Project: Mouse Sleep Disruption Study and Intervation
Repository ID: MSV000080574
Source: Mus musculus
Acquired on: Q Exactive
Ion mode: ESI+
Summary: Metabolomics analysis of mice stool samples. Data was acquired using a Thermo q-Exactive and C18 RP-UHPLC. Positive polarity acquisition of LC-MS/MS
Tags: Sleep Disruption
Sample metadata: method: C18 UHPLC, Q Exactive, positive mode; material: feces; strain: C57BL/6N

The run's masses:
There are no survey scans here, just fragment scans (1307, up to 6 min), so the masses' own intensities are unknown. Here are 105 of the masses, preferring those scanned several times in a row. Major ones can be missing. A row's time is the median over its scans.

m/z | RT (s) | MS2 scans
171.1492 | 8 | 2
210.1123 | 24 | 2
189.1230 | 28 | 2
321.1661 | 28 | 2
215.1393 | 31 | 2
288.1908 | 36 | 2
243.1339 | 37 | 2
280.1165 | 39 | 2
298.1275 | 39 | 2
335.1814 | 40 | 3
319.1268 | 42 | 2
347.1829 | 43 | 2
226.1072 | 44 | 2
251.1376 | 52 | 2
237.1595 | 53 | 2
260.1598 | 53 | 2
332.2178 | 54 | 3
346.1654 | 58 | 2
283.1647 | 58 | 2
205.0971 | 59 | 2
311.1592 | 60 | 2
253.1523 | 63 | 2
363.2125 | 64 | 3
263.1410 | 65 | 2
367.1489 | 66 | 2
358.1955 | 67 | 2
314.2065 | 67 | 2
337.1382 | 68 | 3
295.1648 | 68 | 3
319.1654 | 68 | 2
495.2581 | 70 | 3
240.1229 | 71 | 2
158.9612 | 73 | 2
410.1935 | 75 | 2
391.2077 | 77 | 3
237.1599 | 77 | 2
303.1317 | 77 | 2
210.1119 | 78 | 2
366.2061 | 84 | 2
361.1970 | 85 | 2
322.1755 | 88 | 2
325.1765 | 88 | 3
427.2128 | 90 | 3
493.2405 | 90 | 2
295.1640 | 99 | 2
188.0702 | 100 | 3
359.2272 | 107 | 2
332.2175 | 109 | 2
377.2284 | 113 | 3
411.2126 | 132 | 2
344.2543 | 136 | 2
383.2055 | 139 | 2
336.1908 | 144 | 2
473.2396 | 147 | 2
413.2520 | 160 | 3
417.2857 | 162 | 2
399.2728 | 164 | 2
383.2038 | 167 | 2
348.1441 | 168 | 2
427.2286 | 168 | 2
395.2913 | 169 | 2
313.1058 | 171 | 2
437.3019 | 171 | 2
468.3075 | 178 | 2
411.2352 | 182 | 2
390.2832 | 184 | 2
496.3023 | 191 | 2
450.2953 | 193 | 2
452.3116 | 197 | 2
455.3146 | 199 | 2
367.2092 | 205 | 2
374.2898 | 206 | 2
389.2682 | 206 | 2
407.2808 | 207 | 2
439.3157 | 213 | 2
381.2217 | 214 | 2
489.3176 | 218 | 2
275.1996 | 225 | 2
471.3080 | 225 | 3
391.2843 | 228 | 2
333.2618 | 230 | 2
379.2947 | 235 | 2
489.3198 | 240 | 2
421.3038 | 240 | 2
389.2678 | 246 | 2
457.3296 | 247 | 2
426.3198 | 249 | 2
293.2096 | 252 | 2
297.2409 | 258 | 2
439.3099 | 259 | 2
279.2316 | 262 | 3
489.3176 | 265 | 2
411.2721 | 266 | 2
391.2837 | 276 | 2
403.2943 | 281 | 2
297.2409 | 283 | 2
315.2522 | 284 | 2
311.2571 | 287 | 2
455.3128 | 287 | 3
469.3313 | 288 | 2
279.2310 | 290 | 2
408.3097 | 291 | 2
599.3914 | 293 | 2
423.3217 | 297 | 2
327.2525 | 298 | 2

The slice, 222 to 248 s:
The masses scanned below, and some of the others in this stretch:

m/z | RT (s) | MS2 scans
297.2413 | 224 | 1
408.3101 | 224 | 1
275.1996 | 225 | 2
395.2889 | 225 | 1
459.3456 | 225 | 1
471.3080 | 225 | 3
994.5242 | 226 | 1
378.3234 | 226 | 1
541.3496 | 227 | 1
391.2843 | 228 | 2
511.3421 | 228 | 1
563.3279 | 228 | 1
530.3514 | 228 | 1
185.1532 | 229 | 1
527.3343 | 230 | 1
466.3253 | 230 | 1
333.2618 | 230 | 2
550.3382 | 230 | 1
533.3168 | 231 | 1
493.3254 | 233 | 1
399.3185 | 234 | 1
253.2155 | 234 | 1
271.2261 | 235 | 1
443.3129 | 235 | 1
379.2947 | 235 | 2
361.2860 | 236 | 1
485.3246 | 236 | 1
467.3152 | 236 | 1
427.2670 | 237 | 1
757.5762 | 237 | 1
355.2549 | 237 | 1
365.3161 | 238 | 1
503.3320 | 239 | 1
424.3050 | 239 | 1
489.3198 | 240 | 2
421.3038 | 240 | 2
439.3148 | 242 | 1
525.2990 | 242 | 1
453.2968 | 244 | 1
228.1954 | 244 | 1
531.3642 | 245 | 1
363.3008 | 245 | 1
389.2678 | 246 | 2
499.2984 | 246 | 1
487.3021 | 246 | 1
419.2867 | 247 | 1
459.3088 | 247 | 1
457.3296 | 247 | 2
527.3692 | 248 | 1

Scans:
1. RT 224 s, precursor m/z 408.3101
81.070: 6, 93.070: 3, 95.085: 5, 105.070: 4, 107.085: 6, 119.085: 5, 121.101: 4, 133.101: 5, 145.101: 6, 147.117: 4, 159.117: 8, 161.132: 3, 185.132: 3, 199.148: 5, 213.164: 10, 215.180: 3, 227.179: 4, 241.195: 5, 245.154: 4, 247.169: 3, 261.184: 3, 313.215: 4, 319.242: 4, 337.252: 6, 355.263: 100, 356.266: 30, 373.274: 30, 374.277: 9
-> Neutral losses: H2O + NH3 to 373.274. Assigned ions: 373.274 C24H37O3+, 355.263 C24H35O2+. Tentatively 7alpha-hydroxy-3-oxo-5beta-cholan-24-oate, CC(CCC(=O)O)C1CCC2C3C(O)CC4CC(=O)CCC4(C)C3CCC12C or a related isomer (C24H38O4, [M+NH4]+). Class: Steroids and steroid derivatives.

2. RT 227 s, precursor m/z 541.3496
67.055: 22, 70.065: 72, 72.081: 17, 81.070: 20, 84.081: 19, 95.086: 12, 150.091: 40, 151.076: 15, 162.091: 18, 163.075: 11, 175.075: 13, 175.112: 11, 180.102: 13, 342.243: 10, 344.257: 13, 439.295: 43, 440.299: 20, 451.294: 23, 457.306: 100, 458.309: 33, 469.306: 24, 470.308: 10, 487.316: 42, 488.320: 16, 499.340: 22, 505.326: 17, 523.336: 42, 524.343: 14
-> Neutral losses: 2 H2O to 505.326, C2H2O to 499.340, 3 H2O to 487.316. Fragments with one fitting formula: 84.081 C5H10N+, 81.070 C6H9+, 72.081 C4H10N+, 70.065 C4H8N+, 67.055 C5H7+. Commonly read as 84.081 (lysine or pipecolate immonium), 70.065 (proline immonium), though other structures fit. Candidate ion formulas, none certain: C28H49N2O8+, score 0.34. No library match.

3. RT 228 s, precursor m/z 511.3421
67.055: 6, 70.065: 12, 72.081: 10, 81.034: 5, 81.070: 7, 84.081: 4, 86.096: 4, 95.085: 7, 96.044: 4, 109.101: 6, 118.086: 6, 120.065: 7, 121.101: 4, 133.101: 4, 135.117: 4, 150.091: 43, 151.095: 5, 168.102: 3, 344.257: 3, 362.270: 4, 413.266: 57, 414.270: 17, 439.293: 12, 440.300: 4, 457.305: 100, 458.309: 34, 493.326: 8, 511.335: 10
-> Fragments with one fitting formula: 95.085 C7H11+, 81.070 C6H9+, 72.081 C4H10N+, 70.065 C4H8N+, 67.055 C5H7+. Formula: undetermined. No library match.

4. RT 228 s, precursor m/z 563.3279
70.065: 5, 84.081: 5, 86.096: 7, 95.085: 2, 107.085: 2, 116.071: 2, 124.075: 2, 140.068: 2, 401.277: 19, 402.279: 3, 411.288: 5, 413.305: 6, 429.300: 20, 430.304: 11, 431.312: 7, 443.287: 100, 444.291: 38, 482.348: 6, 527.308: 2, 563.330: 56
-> Neutral losses: C6H10O5 to 401.277. Fragments with one fitting formula: 86.096 C5H12N+, 70.065 C4H8N+. Formula: undetermined. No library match.

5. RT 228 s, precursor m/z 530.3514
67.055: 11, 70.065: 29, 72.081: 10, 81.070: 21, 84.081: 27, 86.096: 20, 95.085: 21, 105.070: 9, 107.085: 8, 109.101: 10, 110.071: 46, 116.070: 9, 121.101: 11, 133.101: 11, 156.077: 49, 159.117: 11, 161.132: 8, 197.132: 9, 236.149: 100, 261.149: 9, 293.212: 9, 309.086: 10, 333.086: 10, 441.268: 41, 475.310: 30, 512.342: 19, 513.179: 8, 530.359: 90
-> Neutral losses: H2O to 512.342. Fragments with one fitting formula: 95.085 C7H11+, 86.096 C5H12N+, 84.081 C5H10N+, 81.070 C6H9+, 70.065 C4H8N+. Commonly read as 86.096 (leucine or isoleucine immonium), 84.081 (lysine or pipecolate immonium), 70.065 (proline immonium), though other structures fit. Candidate ion formulas, none certain: C24H52NO11+, score 0.44; C28H52NO6S+, score 0.34. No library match.

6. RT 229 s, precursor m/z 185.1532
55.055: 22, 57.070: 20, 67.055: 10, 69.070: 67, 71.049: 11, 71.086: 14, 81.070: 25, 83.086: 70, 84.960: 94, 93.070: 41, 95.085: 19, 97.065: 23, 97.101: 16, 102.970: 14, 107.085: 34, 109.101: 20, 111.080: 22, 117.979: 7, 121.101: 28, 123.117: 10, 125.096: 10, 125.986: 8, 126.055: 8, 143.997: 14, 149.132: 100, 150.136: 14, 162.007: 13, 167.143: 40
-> Neutral losses: H2O to 167.143, 2 H2O to 149.132. Peaks explained: 149.132 C11H17+, 83.086 C6H11+. Likely delta-Undecalactone, CCCCCCC1CCCC(=O)O1 or a close isomer (C11H20O2, [M+H]+).
Candidates, with the chance of each:
  31% delta-Undecalactone, CCCCCCC1CCCC(=O)O1 as [M+H]+
  6% 11-hydroxyundecanoic acid, O=C(O)CCCCCCCCCCO as [M+H-H2O]+
  4% CCCCCCC1(C)CCC(=O)O1 as [M+H]+
  59% not listed

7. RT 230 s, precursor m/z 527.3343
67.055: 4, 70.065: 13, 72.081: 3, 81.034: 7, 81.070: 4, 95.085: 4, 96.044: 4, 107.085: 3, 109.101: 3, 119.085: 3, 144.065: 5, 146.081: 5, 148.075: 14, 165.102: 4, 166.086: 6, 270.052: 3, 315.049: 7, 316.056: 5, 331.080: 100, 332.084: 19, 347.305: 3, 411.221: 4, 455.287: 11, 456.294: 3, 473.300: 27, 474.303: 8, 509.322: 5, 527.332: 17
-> Neutral losses: 3 H2O to 473.300. Best ion formula, uncertain: C27H47N2O8+. A better scan would help confirm this. Some main peaks are unassigned, so the spectrum may be mixed.

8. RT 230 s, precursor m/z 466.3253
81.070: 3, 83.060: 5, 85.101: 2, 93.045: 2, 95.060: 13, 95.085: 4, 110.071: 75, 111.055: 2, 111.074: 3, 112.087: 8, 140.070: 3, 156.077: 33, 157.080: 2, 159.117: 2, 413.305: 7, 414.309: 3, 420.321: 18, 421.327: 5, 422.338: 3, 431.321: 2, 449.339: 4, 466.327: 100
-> Neutral losses: CH2O2 to 420.321. Assigned product ions: 420.321 C24H42N3O3+, 156.077 C6H10N3O2+, 110.071 C5H8N3+, 95.060 C5H7N2+. Best ion formula, uncertain: C25H44N3O5+.
Candidates for C25H43N3O5 [M+H]+, with the chance of each:
  10% O=C(O)CCCCCCCCCCCCCCCCCC(=O)NC(Cc1cnc[nH]1)C(=O)O (in silico)
  90% not listed

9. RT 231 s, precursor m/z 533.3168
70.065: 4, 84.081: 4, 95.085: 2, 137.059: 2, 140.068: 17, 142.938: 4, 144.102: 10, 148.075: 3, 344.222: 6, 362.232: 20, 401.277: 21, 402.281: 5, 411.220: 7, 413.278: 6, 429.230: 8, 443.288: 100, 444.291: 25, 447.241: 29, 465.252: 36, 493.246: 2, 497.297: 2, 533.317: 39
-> Neutral losses: C5H8O4 to 401.277. Best ion formula, uncertain: C27H49O8S+. Another ion of the same compound would help confirm this.

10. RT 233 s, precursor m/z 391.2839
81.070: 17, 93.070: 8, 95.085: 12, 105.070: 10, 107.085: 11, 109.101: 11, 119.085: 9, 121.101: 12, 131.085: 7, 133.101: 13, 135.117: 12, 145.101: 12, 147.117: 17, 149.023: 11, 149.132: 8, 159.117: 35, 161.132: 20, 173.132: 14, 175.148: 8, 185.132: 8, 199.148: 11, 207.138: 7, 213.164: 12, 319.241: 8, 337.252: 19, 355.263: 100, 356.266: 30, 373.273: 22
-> Appears at about the same time as scan 1, and the two masses fit one molecule, C24H38O4, as [M+NH4]+ there and [M+H]+ here. From this scan alone: Neutral losses: H2O to 373.273, 2 H2O to 355.263, 3 H2O to 337.252. Likely cholic acid, CC(CCC(=O)O)C1CCC2C3C(O)CC4CC(O)CCC4(C)C3CC(O)C12C or a close isomer (C24H40O5, [M+H-H2O]+). Class: Steroids and steroid derivatives.
Candidates, with the chance of each:
  35% cholic acid, CC(CCC(=O)O)C1CCC2C3C(O)CC4CC(O)CCC4(C)C3CC(O)C12C as [M+H-H2O]+
  4% CC(CCC(=O)O)C1CCC2C3CCC4CC(O)CCC4(C)C34OC4CC12C as [M+H]+
  4% 3beta-Hydroxy-11-oxo-5beta-cholan-24-oic Acid, CC(CCC(=O)O)C1CCC2C3CCC4CC(O)CCC4(C)C3C(=O)CC12C as [M+H]+
  4% CC(CCC(=O)O)C1CCC2C3C(O)CC4CC(O)CCC4(C)C3C(O)CC12C as [M+H-H2O]+
  4% 3alpha,12alpha,15alpha-Trihydroxy-5beta-cholan-24-oic Acid, CC(CCC(=O)O)C1CC(O)C2C3CCC4CC(O)CCC4(C)C3CC(O)C12C as [M+H-H2O]+
  49% not listed

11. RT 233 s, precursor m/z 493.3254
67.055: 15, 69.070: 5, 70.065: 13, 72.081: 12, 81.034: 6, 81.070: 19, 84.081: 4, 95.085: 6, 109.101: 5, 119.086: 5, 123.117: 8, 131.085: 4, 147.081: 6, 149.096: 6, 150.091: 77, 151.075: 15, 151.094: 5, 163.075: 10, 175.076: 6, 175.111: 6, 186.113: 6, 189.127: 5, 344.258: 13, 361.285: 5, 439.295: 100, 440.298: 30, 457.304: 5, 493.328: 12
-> Neutral losses: 3 H2O to 439.295. Peaks explained: 439.295 C27H39N2O3+, 150.091 C9H12NO+, 81.070 C6H9+. Best ion formula, uncertain: C27H45N2O6+.

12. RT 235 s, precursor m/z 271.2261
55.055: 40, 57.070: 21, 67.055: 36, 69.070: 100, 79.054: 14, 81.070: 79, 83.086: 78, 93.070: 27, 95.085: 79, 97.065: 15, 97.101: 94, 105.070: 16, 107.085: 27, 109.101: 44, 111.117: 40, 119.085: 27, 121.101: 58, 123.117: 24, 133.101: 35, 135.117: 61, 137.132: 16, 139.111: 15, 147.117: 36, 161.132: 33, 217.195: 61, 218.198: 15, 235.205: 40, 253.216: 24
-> Neutral losses: H2O to 253.216, 2 H2O to 235.205, 3 H2O to 217.195. Composition C16H31O3+; not identified further. Class: Fatty Acyls.

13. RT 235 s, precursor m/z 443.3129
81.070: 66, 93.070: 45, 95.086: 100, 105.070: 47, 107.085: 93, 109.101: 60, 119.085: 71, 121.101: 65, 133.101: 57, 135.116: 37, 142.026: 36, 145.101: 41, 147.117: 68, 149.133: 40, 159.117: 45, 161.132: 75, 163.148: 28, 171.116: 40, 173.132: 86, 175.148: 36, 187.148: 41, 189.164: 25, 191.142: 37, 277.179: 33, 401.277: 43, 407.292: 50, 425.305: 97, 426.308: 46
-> Neutral losses: H2O to 425.305, 2 H2O to 407.292. Fragments with one fitting formula: 173.132 C13H17+, 161.132 C12H17+, 119.085 C9H11+, 107.085 C8H11+, 95.086 C7H11+. Formula: undetermined. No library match.

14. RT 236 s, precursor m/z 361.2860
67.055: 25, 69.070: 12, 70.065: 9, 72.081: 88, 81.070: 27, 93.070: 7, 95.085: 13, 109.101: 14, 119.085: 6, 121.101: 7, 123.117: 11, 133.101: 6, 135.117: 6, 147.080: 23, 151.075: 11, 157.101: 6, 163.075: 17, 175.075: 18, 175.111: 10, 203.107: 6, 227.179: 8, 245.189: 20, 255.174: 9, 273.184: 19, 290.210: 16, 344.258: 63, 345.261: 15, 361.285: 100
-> Neutral losses: NH3 to 344.258. Fragment formulas: 344.258 C22H34NO2+, 245.189 C17H25O+, 147.080 C10H11O+, 81.070 C6H9+, 72.081 C4H10N+, 67.055 C5H7+. Best ion formula, uncertain: C22H37N2O2+.

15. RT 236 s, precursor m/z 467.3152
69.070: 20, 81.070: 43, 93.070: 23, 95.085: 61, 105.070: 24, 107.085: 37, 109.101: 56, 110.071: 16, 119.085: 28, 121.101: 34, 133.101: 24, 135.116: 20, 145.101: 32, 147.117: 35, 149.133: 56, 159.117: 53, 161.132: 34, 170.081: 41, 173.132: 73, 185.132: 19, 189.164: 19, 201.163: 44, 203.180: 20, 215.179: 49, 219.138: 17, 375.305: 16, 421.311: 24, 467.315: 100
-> Neutral losses: CH2O2 to 421.311. Fragments with one fitting formula: 173.132 C13H17+, 159.117 C12H15+, 149.133 C11H17+, 109.101 C8H13+, 95.085 C7H11+. Formula: undetermined. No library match.

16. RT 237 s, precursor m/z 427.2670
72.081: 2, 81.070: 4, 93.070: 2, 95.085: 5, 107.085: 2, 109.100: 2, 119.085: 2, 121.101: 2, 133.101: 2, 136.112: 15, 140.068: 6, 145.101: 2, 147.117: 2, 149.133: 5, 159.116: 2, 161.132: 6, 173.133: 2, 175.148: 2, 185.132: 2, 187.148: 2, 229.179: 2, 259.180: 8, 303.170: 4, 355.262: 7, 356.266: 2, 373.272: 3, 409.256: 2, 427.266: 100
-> Neutral losses: H2O to 409.256. Fragments with one fitting formula: 161.132 C12H17+, 149.133 C11H17+, 136.112 C9H14N+, 95.085 C7H11+, 81.070 C6H9+. Candidate ion formulas, none certain: C24H35N4O3+, score 0.08. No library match.

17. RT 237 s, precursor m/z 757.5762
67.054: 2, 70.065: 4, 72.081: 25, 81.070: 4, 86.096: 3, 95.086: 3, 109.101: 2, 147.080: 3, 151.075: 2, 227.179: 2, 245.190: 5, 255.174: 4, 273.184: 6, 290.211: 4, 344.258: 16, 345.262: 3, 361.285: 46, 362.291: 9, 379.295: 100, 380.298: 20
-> Best ion formula, uncertain: C44H77N4O6+.

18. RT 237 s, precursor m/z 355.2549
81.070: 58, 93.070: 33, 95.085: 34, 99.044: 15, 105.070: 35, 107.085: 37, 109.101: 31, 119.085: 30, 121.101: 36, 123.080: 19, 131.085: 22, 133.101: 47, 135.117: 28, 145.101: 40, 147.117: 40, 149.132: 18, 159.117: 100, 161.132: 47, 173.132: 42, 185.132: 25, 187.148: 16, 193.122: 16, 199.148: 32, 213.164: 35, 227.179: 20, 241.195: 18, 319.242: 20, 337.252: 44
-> Fragments with one fitting formula: 147.117 C11H15+, 145.101 C11H13+, 133.101 C10H13+, 107.085 C8H11+, 81.070 C6H9+. Formula: undetermined. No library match.

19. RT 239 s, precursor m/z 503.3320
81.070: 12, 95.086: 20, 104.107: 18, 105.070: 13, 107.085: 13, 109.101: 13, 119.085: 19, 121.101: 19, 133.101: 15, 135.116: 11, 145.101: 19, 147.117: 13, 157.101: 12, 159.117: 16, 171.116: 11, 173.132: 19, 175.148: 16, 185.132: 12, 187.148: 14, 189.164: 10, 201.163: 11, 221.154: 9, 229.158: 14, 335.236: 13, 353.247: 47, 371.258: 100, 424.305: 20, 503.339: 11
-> Best ion formula, uncertain: C30H47O6+. A better scan would help confirm this.

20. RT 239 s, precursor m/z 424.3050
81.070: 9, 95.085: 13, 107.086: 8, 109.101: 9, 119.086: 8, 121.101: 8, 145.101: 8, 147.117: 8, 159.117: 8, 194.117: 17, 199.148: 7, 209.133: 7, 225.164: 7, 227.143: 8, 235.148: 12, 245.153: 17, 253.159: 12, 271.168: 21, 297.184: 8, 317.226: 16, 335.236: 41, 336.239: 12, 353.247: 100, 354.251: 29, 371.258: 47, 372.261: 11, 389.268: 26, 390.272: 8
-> Neutral losses: H2O + NH3 to 389.268. [M+NH4]+ of C24H38O5; best candidate, uncertain: 7-Ketodeoxycholic acid, CC(CCC(=O)O)C1CCC2C3C(=O)CC4CC(O)CCC4(C)C3CC(O)C12C. Class: Steroids and steroid derivatives.
Candidates for C24H38O5 [M+NH4]+, with the chance of each:
  65% 7-Ketodeoxycholic acid, CC(CCC(=O)O)C1CCC2C3C(=O)CC4CC(O)CCC4(C)C3CC(O)C12C
  35% not listed

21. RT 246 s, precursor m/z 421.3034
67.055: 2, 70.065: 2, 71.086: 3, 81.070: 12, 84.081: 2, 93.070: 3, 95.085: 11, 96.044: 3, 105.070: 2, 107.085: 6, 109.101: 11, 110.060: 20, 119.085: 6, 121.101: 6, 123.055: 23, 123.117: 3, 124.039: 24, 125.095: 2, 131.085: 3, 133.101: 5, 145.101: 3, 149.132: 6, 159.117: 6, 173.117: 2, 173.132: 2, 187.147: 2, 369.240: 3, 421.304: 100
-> Fragments with one fitting formula: 121.101 C9H13+, 119.085 C9H11+, 109.101 C8H13+, 95.085 C7H11+, 81.070 C6H9+. Formula: undetermined. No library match.

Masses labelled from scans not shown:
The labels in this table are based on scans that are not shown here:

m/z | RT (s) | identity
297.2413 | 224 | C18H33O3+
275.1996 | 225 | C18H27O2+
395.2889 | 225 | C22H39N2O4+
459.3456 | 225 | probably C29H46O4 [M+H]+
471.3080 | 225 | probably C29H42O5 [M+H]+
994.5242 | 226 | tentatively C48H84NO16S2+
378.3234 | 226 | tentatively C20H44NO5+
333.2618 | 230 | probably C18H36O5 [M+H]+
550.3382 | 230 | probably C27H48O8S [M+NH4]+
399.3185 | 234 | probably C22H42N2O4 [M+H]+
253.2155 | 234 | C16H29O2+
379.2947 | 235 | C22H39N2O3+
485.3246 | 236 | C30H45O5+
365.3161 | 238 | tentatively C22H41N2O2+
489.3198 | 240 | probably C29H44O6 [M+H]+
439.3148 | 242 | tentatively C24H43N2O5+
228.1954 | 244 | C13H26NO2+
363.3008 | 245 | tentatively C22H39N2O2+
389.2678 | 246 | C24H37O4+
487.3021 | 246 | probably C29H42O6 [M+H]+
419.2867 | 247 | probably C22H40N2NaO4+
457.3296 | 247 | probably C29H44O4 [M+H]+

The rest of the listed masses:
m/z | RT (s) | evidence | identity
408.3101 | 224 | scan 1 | tentatively 7alpha-hydroxy-3-oxo-5beta-cholan-24-oate or an isomer, C24H38O4 [M+NH4]+
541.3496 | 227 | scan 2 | unknown
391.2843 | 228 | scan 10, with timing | likely cholic acid or an isomer, C24H40O5 [M+H-H2O]+, though it may just be [M+H]+ of the molecule that gives 408.3101 (tentatively 7alpha-hydroxy-3-oxo-5beta-cholan-24-oate or an isomer)
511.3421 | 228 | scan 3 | unknown
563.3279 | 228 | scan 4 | unknown
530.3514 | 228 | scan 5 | unknown
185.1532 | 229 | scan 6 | likely delta-Undecalactone or an isomer, C11H20O2 [M+H]+
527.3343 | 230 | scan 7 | tentatively C27H47N2O8+ (the spectrum may be mixed)
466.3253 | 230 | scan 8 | tentatively C25H44N3O5+
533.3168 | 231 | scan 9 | tentatively C27H49O8S+
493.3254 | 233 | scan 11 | tentatively C27H45N2O6+
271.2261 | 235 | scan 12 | C16H31O3+
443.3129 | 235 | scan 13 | unknown
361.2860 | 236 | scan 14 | tentatively C22H37N2O2+
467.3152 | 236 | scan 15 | unknown
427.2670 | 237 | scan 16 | unknown
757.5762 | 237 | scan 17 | tentatively C44H77N4O6+
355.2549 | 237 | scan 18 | unknown
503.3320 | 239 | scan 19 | tentatively C30H47O6+
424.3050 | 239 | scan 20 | tentatively 7-Ketodeoxycholic acid, C24H38O5 [M+NH4]+
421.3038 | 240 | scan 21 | unknown
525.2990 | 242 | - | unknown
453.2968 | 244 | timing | probably [M+H-2H2O]+ of the molecule that gives 489.3198 (C29H44O6)
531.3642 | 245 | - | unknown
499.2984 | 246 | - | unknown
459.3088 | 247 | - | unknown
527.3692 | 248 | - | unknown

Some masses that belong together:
- At 240 s, 2 masses probably come from one molecule, C29H44O6: 489.3198 [M+H]+ and 453.2968 [M+H-2H2O]+.